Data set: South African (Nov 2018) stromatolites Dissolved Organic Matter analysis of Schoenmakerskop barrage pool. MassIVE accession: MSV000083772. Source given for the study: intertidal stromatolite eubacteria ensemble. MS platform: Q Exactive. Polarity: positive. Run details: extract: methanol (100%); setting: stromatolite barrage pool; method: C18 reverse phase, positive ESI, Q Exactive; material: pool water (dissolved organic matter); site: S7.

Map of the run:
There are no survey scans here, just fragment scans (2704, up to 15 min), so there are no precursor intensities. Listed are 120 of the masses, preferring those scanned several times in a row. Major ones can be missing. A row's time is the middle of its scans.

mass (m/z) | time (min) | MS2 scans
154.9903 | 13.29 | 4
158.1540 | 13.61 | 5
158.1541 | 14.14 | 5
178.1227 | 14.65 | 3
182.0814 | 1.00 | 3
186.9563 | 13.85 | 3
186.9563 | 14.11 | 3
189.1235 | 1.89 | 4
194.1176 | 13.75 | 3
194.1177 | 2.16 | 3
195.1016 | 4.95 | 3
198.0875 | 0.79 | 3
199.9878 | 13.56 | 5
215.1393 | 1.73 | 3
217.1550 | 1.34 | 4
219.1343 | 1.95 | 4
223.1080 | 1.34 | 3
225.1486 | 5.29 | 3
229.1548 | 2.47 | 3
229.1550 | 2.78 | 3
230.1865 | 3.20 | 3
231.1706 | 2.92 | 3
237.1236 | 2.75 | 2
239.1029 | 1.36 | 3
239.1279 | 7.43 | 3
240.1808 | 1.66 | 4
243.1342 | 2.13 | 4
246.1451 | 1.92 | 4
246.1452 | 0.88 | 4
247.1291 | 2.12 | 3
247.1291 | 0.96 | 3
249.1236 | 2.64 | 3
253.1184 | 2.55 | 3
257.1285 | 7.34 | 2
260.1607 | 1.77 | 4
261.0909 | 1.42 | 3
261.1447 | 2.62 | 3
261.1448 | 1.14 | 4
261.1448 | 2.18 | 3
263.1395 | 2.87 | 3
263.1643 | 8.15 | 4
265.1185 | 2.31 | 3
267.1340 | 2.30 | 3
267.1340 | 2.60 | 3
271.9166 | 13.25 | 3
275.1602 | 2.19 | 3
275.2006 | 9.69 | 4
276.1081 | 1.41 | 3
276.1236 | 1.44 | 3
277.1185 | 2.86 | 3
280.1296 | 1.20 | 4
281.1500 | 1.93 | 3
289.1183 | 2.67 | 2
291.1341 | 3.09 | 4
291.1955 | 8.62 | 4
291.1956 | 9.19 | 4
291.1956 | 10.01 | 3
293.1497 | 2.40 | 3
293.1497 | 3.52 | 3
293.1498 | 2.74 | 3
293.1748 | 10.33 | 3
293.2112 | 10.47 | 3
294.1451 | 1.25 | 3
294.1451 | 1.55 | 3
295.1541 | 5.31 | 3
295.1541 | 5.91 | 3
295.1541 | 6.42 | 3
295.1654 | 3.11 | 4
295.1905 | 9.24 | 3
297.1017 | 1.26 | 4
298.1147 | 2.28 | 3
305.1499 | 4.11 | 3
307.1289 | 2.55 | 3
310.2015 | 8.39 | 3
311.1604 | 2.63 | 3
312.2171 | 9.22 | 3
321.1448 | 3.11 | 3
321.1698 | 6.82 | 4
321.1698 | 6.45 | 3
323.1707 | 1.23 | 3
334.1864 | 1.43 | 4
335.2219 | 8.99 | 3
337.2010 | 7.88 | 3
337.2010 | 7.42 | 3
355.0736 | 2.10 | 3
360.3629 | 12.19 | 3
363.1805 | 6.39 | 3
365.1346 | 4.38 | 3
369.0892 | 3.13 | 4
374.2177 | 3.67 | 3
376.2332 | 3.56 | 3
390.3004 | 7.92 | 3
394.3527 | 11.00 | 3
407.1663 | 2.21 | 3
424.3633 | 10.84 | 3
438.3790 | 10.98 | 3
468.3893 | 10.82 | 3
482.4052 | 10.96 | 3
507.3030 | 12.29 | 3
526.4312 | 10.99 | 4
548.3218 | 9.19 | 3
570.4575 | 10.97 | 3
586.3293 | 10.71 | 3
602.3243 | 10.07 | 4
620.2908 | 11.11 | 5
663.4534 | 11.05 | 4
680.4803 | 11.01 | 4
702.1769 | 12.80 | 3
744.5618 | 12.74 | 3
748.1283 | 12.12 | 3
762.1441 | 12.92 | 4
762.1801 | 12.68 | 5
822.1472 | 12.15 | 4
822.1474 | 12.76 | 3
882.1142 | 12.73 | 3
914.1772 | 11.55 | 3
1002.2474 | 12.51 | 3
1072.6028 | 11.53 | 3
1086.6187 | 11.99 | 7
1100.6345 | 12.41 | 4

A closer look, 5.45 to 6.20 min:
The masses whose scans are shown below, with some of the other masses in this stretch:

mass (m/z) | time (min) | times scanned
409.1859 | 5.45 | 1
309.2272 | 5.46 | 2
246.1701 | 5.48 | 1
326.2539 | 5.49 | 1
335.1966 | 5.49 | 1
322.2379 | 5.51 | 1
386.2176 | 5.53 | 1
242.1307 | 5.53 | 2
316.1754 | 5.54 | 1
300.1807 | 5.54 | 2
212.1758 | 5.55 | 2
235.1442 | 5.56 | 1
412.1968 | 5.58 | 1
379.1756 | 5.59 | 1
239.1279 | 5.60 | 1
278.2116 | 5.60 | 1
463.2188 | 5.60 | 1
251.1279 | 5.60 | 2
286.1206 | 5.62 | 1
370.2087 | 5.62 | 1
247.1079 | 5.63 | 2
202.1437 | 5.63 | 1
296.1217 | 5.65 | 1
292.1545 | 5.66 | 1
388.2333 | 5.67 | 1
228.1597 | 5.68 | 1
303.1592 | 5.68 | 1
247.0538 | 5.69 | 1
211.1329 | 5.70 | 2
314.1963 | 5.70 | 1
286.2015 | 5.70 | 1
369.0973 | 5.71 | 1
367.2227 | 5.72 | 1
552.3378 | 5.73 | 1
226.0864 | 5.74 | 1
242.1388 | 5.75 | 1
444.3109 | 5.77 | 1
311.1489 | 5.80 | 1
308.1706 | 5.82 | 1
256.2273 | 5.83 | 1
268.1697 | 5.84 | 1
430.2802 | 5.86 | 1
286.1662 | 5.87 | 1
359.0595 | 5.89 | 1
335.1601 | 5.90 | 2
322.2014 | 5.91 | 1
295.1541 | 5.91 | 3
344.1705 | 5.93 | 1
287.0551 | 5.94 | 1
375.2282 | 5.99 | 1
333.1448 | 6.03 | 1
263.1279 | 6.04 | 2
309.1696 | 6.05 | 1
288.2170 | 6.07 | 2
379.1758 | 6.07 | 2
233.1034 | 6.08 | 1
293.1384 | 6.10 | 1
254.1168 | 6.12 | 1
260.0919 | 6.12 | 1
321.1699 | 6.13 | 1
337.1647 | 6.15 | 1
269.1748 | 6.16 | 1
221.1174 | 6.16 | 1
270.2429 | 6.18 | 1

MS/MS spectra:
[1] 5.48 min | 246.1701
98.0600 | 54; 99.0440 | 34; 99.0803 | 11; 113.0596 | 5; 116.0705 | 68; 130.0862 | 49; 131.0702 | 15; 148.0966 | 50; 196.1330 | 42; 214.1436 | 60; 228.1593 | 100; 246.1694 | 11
Ion formula C12H24NO4+; adduct and structure open.
Peak formulas, by exact mass: 98.0600 = C5H8NO+; 99.0440 = C5H7O2+; 99.0803 = C6H11O+; 113.0596 = C6H9O2+; 116.0705 = C5H10NO2+; 130.0862 = C6H12NO2+; 131.0702 = C6H11O3+; 148.0966 = C6H14NO3+; 196.1330 = C11H18NO2+; 214.1436 = C11H20NO3+; 228.1593 = C12H22NO3+; 246.1694 = C12H24NO4+ precursor

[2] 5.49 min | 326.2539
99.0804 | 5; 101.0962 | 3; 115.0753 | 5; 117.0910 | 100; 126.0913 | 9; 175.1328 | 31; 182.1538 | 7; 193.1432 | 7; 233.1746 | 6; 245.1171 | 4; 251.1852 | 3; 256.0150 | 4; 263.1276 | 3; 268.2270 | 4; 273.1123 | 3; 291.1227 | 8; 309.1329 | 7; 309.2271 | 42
C15H36NO6+; most likely C15H32O6 as [M+NH4]+. No structure assigned. Class: Organooxygen compounds.
Peak formulas, by exact mass: 99.0804 = C6H11O+; 115.0753 = C6H11O2+; 117.0910 = C6H13O2+; 175.1328 = C9H19O3+; 193.1432 = C9H21O4+; 233.1746 = C12H25O4+; 309.2271 = C15H33O6+

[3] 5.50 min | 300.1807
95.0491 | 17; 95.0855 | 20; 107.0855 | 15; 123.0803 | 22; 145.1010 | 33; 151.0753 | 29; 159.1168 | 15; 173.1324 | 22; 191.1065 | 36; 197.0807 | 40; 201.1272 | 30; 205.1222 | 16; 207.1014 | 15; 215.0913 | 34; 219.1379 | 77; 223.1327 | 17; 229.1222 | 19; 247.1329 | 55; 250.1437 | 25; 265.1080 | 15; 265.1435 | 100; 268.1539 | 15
Ion formula C15H26NO5+; adduct and structure open.
Peak formulas, by exact mass: 95.0491 = C6H7O+; 95.0855 = C7H11+; 107.0855 = C8H11+; 123.0803 = C8H11O+; 145.1010 = C11H13+; 151.0753 = C9H11O2+; 159.1168 = C12H15+; 173.1324 = C13H17+; 191.1065 = C12H15O2+; 197.0807 = C10H13O4+; 201.1272 = C14H17O+; 205.1222 = C13H17O2+; 207.1014 = C12H15O3+; 215.0913 = C10H15O5+; 219.1379 = C14H19O2+; 223.1327 = C13H19O3+; 229.1222 = C15H17O2+; 247.1329 = C15H19O3+; 250.1437 = C14H20NO3+; 265.1435 = C15H21O4+; 268.1539 = C14H22NO4+

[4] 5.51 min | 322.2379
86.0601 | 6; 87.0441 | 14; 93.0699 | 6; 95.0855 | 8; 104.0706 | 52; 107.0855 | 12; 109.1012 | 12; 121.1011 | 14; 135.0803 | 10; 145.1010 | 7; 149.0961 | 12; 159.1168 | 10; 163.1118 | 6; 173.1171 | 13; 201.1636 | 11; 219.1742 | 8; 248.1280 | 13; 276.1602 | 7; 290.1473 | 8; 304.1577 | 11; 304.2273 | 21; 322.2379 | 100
Ion formula C19H32NO3+; adduct and structure open.
Peak formulas, by exact mass: 86.0601 = C4H8NO+; 87.0441 = C4H7O2+; 93.0699 = C7H9+; 95.0855 = C7H11+; 104.0706 = C4H10NO2+; 107.0855 = C8H11+; 109.1012 = C8H13+; 135.0803 = C9H11O+; 145.1010 = C11H13+; 149.0961 = C10H13O+; 159.1168 = C12H15+; 163.1118 = C11H15O+; 173.1171 = C9H17O3+; 201.1636 = C15H21+; 219.1742 = C15H23O+; 304.2273 = C19H30NO2+; 322.2379 = C19H32NO3+ precursor

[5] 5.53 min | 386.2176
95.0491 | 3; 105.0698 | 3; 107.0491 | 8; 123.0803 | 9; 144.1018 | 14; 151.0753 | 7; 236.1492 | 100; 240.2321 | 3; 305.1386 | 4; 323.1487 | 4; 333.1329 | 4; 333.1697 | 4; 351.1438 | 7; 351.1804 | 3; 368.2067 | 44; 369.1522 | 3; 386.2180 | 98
The ion is best explained as C19H32NO7+.
Peak formulas, by exact mass: 107.0491 = C7H7O+; 123.0803 = C8H11O+; 144.1018 = C7H14NO2+; 151.0753 = C9H11O2+; 236.1492 = C10H22NO5+; 305.1386 = C17H21O5+; 368.2067 = C19H30NO6+; 386.2180 = C19H32NO7+ precursor

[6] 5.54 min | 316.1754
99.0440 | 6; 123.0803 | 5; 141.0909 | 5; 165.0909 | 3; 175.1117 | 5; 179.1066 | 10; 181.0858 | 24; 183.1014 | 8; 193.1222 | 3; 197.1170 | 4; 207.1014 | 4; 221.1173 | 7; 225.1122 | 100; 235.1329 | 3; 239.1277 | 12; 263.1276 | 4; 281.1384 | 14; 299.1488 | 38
C15H26NO6+; most likely C15H22O6 as [M+NH4]+. No structure assigned.
Peak formulas, by exact mass: 99.0440 = C5H7O2+; 123.0803 = C8H11O+; 141.0909 = C8H13O2+; 175.1117 = C12H15O+; 179.1066 = C11H15O2+; 181.0858 = C10H13O3+; 183.1014 = C10H15O3+; 221.1173 = C13H17O3+; 225.1122 = C12H17O4+; 239.1277 = C13H19O4+; 263.1276 = C15H19O4+; 281.1384 = C15H21O5+; 299.1488 = C15H23O6+

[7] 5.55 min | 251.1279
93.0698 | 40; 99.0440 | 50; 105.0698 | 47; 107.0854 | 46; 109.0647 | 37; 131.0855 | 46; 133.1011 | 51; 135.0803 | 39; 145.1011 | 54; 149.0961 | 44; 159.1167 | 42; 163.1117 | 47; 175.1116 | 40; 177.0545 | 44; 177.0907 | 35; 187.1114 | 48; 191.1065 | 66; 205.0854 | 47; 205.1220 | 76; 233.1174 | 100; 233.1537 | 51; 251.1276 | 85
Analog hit: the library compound | CC(C(=O)O)=C1CCC2(C)CCC(=O)C(C)C2C1=O | [M+H]+ | delta -14.0157 | -CH2. (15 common, 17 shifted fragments) Ion C14H19O4+, neutral C14H18O4. The scaffold is a hypothesis.
Peak formulas, by exact mass: 93.0698 = C7H9+; 105.0698 = C8H9+; 107.0854 = C8H11+; 109.0647 = C7H9O+; 131.0855 = C10H11+; 133.1011 = C10H13+; 135.0803 = C9H11O+; 145.1011 = C11H13+; 149.0961 = C10H13O+; 159.1167 = C12H15+; 163.1117 = C11H15O+; 175.1116 = C12H15O+; 177.0907 = C11H13O2+; 187.1114 = C13H15O+; 191.1065 = C12H15O2+; 205.1220 = C13H17O2+; 233.1174 = C14H17O3+; 251.1276 = C14H19O4+ precursor

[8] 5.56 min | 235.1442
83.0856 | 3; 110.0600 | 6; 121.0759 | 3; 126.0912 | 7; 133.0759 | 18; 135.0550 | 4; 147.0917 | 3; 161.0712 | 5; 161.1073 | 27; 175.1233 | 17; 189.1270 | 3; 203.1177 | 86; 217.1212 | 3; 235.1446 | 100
C13H19N2O2+; most likely C13H18N2O2 as [M+H]+. No structure assigned.
Peak formulas, by exact mass: 110.0600 = C6H8NO+; 126.0912 = C7H12NO+; 133.0759 = C8H9N2+; 135.0550 = C7H7N2O+; 161.0712 = C9H9N2O+; 161.1073 = C10H13N2+; 175.1233 = C11H15N2+; 203.1177 = C12H15N2O+; 235.1446 = C13H19N2O2+ precursor
Chance of each structure for C13H18N2O2 [M+H]+: Fungerin, COC(=O)C=Cc1ncn(C)c1CC=C(C)C (9%); Visoltricin, COC(=O)C=Cc1c(CC=C(C)C)ncn1C (4%); not listed (87%)

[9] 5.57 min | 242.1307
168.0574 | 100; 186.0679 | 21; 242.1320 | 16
[M+H]+ of C13H20ClNO: threo-Dihydrobupropion, CC(NC(C)(C)C)C(O)c1cccc(Cl)c1. Class: Benzene and substituted derivatives.
Peak formulas, by exact mass: 168.0574 = C9H11ClN+; 186.0679 = C9H13ClNO+; 242.1320 = C13H21ClNO+ precursor
Chance of each structure for C13H20ClNO [M+H]+: threo-Dihydrobupropion, CC(NC(C)(C)C)C(O)c1cccc(Cl)c1 (93%); not listed (7%)

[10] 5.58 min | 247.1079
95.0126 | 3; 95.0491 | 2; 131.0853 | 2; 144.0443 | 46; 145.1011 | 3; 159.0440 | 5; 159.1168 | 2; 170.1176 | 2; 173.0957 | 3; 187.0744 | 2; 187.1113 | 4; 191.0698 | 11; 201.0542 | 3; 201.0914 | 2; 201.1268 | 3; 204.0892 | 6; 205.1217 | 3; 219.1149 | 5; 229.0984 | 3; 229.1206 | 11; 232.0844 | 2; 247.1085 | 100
C13H15N2O3+; most likely C13H14N2O3 as [M+H]+. No structure assigned.
Peak formulas, by exact mass: 95.0126 = C5H3O2+; 144.0443 = C9H6NO+; 145.1011 = C11H13+; 159.0440 = C10H7O2+; 159.1168 = C12H15+; 173.0957 = C12H13O+; 191.0698 = C11H11O3+; 201.0542 = C12H9O3+; 204.0892 = C11H12N2O2+•; 247.1085 = C13H15N2O3+ precursor

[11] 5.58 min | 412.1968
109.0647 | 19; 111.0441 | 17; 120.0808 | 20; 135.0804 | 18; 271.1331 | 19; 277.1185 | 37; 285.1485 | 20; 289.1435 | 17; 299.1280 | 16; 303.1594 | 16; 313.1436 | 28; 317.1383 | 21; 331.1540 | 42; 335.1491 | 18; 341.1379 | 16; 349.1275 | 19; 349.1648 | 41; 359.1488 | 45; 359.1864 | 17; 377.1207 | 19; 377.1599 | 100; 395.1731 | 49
C20H30NO8+; most likely C20H26O8 as [M+NH4]+. No structure assigned.
Peak formulas, by exact mass: 109.0647 = C7H9O+; 111.0441 = C6H7O2+; 135.0804 = C9H11O+; 271.1331 = C17H19O3+; 285.1485 = C18H21O3+; 289.1435 = C17H21O4+; 299.1280 = C18H19O4+; 303.1594 = C18H23O4+; 313.1436 = C19H21O4+; 317.1383 = C18H21O5+; 331.1540 = C19H23O5+; 335.1491 = C18H23O6+; 341.1379 = C20H21O5+; 349.1275 = C18H21O7+; 349.1648 = C19H25O6+; 359.1488 = C20H23O6+; 377.1599 = C20H25O7+

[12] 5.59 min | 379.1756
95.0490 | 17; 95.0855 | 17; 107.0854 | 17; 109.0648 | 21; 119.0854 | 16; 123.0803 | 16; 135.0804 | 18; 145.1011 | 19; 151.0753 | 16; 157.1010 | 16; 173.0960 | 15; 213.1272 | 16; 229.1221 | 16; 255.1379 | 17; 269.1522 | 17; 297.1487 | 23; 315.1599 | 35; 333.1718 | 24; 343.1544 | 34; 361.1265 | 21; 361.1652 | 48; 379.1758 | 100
C20H27O7+; most likely C20H26O7 as [M+H]+. No structure assigned.
Peak formulas, by exact mass: 95.0490 = C6H7O+; 95.0855 = C7H11+; 107.0854 = C8H11+; 109.0648 = C7H9O+; 119.0854 = C9H11+; 123.0803 = C8H11O+; 135.0804 = C9H11O+; 145.1011 = C11H13+; 151.0753 = C9H11O2+; 157.1010 = C12H13+; 173.0960 = C12H13O+; 213.1272 = C15H17O+; 229.1221 = C15H17O2+; 255.1379 = C17H19O2+; 297.1487 = C19H21O3+; 315.1599 = C19H23O4+; 343.1544 = C20H23O5+; 361.1652 = C20H25O6+; 379.1758 = C20H27O7+ precursor

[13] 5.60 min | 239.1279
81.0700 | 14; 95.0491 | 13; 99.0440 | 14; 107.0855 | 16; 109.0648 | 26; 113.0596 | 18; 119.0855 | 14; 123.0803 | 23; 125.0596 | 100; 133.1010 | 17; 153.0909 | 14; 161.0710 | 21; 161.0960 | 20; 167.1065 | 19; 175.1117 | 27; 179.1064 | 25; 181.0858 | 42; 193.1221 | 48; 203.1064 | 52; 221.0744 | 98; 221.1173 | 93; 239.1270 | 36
Ion formula C13H19O4+; adduct and structure open.
Peak formulas, by exact mass: 81.0700 = C6H9+; 95.0491 = C6H7O+; 99.0440 = C5H7O2+; 107.0855 = C8H11+; 109.0648 = C7H9O+; 113.0596 = C6H9O2+; 119.0855 = C9H11+; 123.0803 = C8H11O+; 125.0596 = C7H9O2+; 133.1010 = C10H13+; 153.0909 = C9H13O2+; 161.0960 = C11H13O+; 167.1065 = C10H15O2+; 175.1117 = C12H15O+; 179.1064 = C11H15O2+; 181.0858 = C10H13O3+; 193.1221 = C12H17O2+; 203.1064 = C13H15O2+; 221.1173 = C13H17O3+; 239.1270 = C13H19O4+ precursor

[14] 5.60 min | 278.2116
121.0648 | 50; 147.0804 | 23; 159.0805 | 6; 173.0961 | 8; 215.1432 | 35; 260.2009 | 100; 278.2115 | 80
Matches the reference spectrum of Venlafaxine. Formula C17H27NO2, ion [M+H]+, structure COc1ccc(C(CN(C)C)C2(O)CCCCC2)cc1.
Peak formulas, by exact mass: 121.0648 = C8H9O+; 147.0804 = C10H11O+; 215.1432 = C15H19O+; 260.2009 = C17H26NO+; 278.2115 = C17H28NO2+ precursor

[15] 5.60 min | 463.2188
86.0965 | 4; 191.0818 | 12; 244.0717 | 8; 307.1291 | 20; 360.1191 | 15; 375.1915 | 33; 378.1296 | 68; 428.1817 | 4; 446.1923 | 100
Ion formula C22H31N4O7+; adduct and structure open.
Peak formulas, by exact mass: 86.0965 = C5H12N+; 191.0818 = C10H11N2O2+; 244.0717 = C12H10N3O3+; 307.1291 = C15H19N2O5+; 360.1191 = C17H18N3O6+; 375.1915 = C20H27N2O5+; 378.1296 = C17H20N3O7+; 446.1923 = C22H28N3O7+

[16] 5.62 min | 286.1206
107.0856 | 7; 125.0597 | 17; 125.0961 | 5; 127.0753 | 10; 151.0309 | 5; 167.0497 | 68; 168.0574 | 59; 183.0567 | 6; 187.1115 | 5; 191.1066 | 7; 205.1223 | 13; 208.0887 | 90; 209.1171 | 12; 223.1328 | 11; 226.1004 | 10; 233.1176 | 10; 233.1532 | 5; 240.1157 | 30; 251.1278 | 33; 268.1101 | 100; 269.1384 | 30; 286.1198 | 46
C14H21ClNO3+; most likely C14H20ClNO3 as [M+H]+. No structure assigned. Class: Carboxylic acids and derivatives.
Peak formulas, by exact mass: 107.0856 = C8H11+; 125.0597 = C7H9O2+; 125.0961 = C8H13O+; 127.0753 = C7H11O2+; 151.0309 = C9H8Cl+; 167.0497 = C9H10ClN+•; 168.0574 = C9H11ClN+; 183.0567 = C10H12ClO+; 187.1115 = C13H15O+; 191.1066 = C12H15O2+; 205.1223 = C13H17O2+; 208.0887 = C12H15ClN+; 209.1171 = C12H17O3+; 223.1328 = C13H19O3+; 240.1157 = C13H19ClNO+; 268.1101 = C14H19ClNO2+; 286.1198 = C14H21ClNO3+ precursor

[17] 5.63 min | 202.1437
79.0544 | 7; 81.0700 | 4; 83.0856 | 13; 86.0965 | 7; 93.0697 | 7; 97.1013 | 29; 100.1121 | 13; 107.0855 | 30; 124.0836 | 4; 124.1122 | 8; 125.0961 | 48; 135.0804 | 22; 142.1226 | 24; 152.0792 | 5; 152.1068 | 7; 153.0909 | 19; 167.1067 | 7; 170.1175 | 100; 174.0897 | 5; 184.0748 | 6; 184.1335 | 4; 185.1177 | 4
C10H20NO3+; most likely C10H19NO3 as [M+H]+. No structure assigned. Class: Fatty Acyls.
Peak formulas, by exact mass: 79.0544 = C6H7+; 81.0700 = C6H9+; 83.0856 = C6H11+; 86.0965 = C5H12N+; 93.0697 = C7H9+; 97.1013 = C7H13+; 100.1121 = C6H14N+; 107.0855 = C8H11+; 124.1122 = C8H14N+; 125.0961 = C8H13O+; 135.0804 = C9H11O+; 142.1226 = C8H16NO+; 152.1068 = C9H14NO+; 153.0909 = C9H13O2+; 167.1067 = C10H15O2+; 170.1175 = C9H16NO2+; 184.1335 = C10H18NO2+
Chance of each structure for C10H19NO3 [M+H]+: methyl 9-amino-9-oxononanoate, COC(=O)CCCCCCCC(N)=O (42%); 10-amino-10-oxodecanoic acid, NC(=O)CCCCCCCCC(=O)O (3%); 8-amino-3,6-dimethyl-8-oxooctanoic acid, CC(CCC(C)CC(=O)O)CC(N)=O (3%); not listed (52%)

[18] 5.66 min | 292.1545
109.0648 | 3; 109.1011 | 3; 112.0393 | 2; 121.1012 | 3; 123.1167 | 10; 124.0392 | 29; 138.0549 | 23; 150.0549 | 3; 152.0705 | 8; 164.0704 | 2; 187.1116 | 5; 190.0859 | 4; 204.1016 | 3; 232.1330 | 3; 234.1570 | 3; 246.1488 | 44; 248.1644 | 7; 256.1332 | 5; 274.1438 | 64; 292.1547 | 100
C16H22NO4+; most likely C16H21NO4 as [M+H]+. No structure assigned.
Peak formulas, by exact mass: 109.0648 = C7H9O+; 109.1011 = C8H13+; 123.1167 = C9H15+; 124.0392 = C6H6NO2+; 138.0549 = C7H8NO2+; 152.0705 = C8H10NO2+; 187.1116 = C13H15O+; 190.0859 = C11H12NO2+; 204.1016 = C12H14NO2+; 232.1330 = C14H18NO2+; 246.1488 = C15H20NO2+; 248.1644 = C15H22NO2+; 256.1332 = C16H18NO2+; 274.1438 = C16H20NO3+; 292.1547 = C16H22NO4+ precursor

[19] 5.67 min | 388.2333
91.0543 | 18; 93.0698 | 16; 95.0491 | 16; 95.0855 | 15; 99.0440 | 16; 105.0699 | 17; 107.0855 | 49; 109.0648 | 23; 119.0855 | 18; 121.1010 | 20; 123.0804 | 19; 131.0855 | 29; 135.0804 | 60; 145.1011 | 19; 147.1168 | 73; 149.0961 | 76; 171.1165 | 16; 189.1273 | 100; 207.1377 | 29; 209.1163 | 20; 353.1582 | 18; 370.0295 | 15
C19H34NO7+; most likely C19H30O7 as [M+NH4]+. No structure assigned.
Peak formulas, by exact mass: 91.0543 = C7H7+; 93.0698 = C7H9+; 95.0491 = C6H7O+; 95.0855 = C7H11+; 99.0440 = C5H7O2+; 105.0699 = C8H9+; 107.0855 = C8H11+; 109.0648 = C7H9O+; 119.0855 = C9H11+; 123.0804 = C8H11O+; 131.0855 = C10H11+; 135.0804 = C9H11O+; 145.1011 = C11H13+; 147.1168 = C11H15+; 149.0961 = C10H13O+; 171.1165 = C13H15+; 189.1273 = C13H17O+; 207.1377 = C13H19O2+; 209.1163 = C12H17O3+

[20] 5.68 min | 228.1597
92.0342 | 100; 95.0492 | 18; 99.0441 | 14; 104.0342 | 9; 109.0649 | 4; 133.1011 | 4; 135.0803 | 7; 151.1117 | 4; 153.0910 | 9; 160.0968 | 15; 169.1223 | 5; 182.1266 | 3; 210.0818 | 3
Ion formula C12H22NO3+; adduct and structure open.
Peak formulas, by exact mass: 92.0342 = C2H6NO3+; 95.0492 = C6H7O+; 99.0441 = C5H7O2+; 104.0342 = C3H6NO3+; 109.0649 = C7H9O+; 135.0803 = C9H11O+; 153.0910 = C9H13O2+; 160.0968 = C7H14NO3+; 169.1223 = C10H17O2+

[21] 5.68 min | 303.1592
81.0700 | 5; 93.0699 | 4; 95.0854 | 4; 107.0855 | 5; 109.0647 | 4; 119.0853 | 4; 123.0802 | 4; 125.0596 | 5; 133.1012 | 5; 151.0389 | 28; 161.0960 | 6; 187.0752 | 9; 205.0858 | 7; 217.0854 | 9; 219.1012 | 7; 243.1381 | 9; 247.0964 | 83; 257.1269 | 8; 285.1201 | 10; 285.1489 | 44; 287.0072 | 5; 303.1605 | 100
Ion formula C18H23O4+; adduct and structure open.
Peak formulas, by exact mass: 81.0700 = C6H9+; 93.0699 = C7H9+; 95.0854 = C7H11+; 107.0855 = C8H11+; 109.0647 = C7H9O+; 119.0853 = C9H11+; 123.0802 = C8H11O+; 125.0596 = C7H9O2+; 133.1012 = C10H13+; 151.0389 = C8H7O3+; 161.0960 = C11H13O+; 187.0752 = C12H11O2+; 205.0858 = C12H13O3+; 217.0854 = C13H13O3+; 219.1012 = C13H15O3+; 243.1381 = C16H19O2+; 247.0964 = C14H15O4+; 285.1489 = C18H21O3+; 303.1605 = C18H23O4+ precursor

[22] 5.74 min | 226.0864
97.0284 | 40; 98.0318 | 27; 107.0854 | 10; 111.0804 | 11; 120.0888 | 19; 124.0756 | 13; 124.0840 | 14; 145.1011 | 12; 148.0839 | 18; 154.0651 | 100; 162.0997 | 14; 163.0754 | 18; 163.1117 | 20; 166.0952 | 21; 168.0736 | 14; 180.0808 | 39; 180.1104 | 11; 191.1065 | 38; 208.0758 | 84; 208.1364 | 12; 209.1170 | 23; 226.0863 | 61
C14H12NO2+; most likely C14H11NO2 as [M+H]+. No structure assigned.

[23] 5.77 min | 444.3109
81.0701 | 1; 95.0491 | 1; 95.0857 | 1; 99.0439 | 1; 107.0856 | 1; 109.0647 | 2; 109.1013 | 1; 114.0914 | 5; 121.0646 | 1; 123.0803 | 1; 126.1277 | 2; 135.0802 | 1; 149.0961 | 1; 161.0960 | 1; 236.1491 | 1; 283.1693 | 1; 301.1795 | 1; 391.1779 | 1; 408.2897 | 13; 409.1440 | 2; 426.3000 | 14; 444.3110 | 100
Ion formula C27H42NO4+; adduct and structure open. Class: Steroids and steroid derivatives.
Peak formulas, by exact mass: 81.0701 = C6H9+; 95.0491 = C6H7O+; 95.0857 = C7H11+; 99.0439 = C5H7O2+; 107.0856 = C8H11+; 109.0647 = C7H9O+; 109.1013 = C8H13+; 114.0914 = C6H12NO+; 121.0646 = C8H9O+; 123.0803 = C8H11O+; 126.1277 = C8H16N+; 135.0802 = C9H11O+; 149.0961 = C10H13O+; 161.0960 = C11H13O+; 283.1693 = C19H23O2+; 301.1795 = C19H25O3+; 408.2897 = C27H38NO2+; 426.3000 = C27H40NO3+; 444.3110 = C27H42NO4+ precursor

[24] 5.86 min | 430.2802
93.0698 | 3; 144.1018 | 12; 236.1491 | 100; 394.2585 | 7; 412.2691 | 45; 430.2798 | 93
C22H40NO7+; most likely C22H39NO7 as [M+H]+. No structure assigned.
Peak formulas, by exact mass: 144.1018 = C7H14NO2+; 236.1491 = C10H22NO5+; 394.2585 = C22H36NO5+; 412.2691 = C22H38NO6+; 430.2798 = C22H40NO7+ precursor

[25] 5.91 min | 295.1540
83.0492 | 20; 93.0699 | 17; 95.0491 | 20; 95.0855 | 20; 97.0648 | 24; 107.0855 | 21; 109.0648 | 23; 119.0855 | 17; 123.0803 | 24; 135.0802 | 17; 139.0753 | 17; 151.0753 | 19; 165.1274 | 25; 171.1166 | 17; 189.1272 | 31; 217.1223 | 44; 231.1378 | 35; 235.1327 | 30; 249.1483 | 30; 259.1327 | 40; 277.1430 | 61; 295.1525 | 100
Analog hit: Burrodin | C=C1C(=O)OC2CC(C)C3C(O)CC(=O)C3(C)CC12 | [M+H]+ | delta +30.0106 | +CH2O. (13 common, 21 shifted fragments) Formula C16H22O5, [M+H]+. Treat the relationship as a lead only.
Peak formulas, by exact mass: 93.0699 = C7H9+; 95.0491 = C6H7O+; 95.0855 = C7H11+; 97.0648 = C6H9O+; 107.0855 = C8H11+; 109.0648 = C7H9O+; 119.0855 = C9H11+; 123.0803 = C8H11O+; 135.0802 = C9H11O+; 139.0753 = C8H11O2+; 151.0753 = C9H11O2+; 165.1274 = C11H17O+; 189.1272 = C13H17O+; 217.1223 = C14H17O2+; 231.1378 = C15H19O2+; 235.1327 = C14H19O3+; 249.1483 = C15H21O3+; 259.1327 = C16H19O3+; 277.1430 = C16H21O4+; 295.1525 = C16H23O5+ precursor

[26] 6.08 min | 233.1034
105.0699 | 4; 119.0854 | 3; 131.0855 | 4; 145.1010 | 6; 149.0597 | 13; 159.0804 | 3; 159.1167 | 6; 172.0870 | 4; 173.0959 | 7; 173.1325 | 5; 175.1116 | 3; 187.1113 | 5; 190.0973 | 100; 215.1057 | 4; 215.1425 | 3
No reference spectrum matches. Ranked ion formulas (unconfirmed): C11H13N4O2+ 0.93. If C11H13N4O2+: fragment formulas: 190.0973 C10H12N3O+, 172.0870 C10H10N3+, 149.0597 C9H9O2+, 105.0699 C8H9+. Mass differences fit HNCO to 190.0973.

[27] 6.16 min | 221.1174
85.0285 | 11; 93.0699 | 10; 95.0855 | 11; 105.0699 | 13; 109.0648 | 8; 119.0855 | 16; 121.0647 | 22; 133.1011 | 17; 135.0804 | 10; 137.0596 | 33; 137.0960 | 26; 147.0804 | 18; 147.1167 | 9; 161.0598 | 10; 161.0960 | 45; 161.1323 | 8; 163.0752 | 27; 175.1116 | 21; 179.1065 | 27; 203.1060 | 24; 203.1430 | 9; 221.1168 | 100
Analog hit: Eremofortin B | CC(C)=C1CC2(C)C(=CC1=O)C1OC1C(O)C2C | [M+H]+ | delta -28.0313 | -C2H4. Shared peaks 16, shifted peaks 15. Formula C13H16O3, [M+H]+. The formula is firmer than the structure.
Peak formulas, by exact mass: 93.0699 = C7H9+; 95.0855 = C7H11+; 105.0699 = C8H9+; 109.0648 = C7H9O+; 119.0855 = C9H11+; 121.0647 = C8H9O+; 133.1011 = C10H13+; 135.0804 = C9H11O+; 137.0596 = C8H9O2+; 137.0960 = C9H13O+; 147.0804 = C10H11O+; 147.1167 = C11H15+; 161.0598 = C10H9O2+; 161.0960 = C11H13O+; 163.0752 = C10H11O2+; 175.1116 = C12H15O+; 179.1065 = C11H15O2+; 203.1060 = C13H15O2+; 221.1168 = C13H17O3+ precursor

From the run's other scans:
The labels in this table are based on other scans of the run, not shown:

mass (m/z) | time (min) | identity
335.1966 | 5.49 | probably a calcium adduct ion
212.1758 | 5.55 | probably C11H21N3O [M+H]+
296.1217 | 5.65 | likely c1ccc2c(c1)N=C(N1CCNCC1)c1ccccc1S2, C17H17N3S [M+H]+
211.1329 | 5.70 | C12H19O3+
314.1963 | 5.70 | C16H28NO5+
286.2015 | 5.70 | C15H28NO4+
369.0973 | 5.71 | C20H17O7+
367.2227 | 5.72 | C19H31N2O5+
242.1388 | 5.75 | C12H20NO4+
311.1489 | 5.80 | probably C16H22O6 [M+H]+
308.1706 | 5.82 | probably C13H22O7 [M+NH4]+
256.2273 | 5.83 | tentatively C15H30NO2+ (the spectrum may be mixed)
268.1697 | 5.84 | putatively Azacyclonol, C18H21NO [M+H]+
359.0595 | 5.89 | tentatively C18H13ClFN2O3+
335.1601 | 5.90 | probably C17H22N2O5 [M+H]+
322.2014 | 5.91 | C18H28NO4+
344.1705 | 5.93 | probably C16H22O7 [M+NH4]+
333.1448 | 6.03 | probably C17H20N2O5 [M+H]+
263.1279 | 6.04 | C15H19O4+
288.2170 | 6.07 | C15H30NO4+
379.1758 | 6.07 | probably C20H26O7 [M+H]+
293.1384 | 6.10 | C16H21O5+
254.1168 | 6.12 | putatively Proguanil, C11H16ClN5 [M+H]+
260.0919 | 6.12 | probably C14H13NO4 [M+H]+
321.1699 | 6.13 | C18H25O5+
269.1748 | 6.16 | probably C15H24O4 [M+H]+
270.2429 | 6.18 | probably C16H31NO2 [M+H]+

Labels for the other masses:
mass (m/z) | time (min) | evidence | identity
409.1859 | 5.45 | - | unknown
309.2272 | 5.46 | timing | probably [M+H]+ of the molecule that gives 326.2539 (C15H32O6)
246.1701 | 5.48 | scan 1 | C12H24NO4+
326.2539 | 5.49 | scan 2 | probably C15H32O6 [M+NH4]+
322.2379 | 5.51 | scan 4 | C19H32NO3+
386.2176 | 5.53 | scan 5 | C19H32NO7+
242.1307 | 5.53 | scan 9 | threo-Dihydrobupropion, C13H20ClNO [M+H]+
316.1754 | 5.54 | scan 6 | probably C15H22O6 [M+NH4]+
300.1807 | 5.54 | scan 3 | C15H26NO5+
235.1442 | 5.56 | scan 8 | probably C13H18N2O2 [M+H]+
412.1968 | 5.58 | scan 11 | probably C20H26O8 [M+NH4]+
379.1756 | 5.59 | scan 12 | probably C20H26O7 [M+H]+
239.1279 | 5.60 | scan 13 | C13H19O4+
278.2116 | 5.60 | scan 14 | putatively Venlafaxine, C17H27NO2 [M+H]+
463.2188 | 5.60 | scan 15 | C22H31N4O7+
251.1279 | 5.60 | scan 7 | probably C14H18O4 [M+H]+
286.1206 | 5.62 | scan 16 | probably C14H20ClNO3 [M+H]+
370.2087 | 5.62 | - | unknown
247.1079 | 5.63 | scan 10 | probably C13H14N2O3 [M+H]+
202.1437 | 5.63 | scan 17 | probably C10H19NO3 [M+H]+
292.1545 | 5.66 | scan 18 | probably C16H21NO4 [M+H]+
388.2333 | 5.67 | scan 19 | probably C19H30O7 [M+NH4]+
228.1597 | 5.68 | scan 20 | C12H22NO3+
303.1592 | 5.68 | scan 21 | C18H23O4+
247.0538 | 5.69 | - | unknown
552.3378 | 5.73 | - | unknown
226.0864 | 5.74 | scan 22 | probably C14H11NO2 [M+H]+
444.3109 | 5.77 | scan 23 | C27H42NO4+
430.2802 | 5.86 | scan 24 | probably C22H39NO7 [M+H]+
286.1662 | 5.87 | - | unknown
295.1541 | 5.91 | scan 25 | probably C16H22O5 [M+H]+
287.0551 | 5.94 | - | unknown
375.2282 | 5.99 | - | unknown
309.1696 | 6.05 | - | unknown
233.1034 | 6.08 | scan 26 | unknown
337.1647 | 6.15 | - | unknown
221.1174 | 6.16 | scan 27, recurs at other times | probably C13H16O3 [M+H]+ (perhaps background, or a peak's tail)

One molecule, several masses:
- At 5.49 min, 2 masses probably come from one molecule, C15H32O6: 326.2539 [M+NH4]+ and 309.2272 [M+H]+.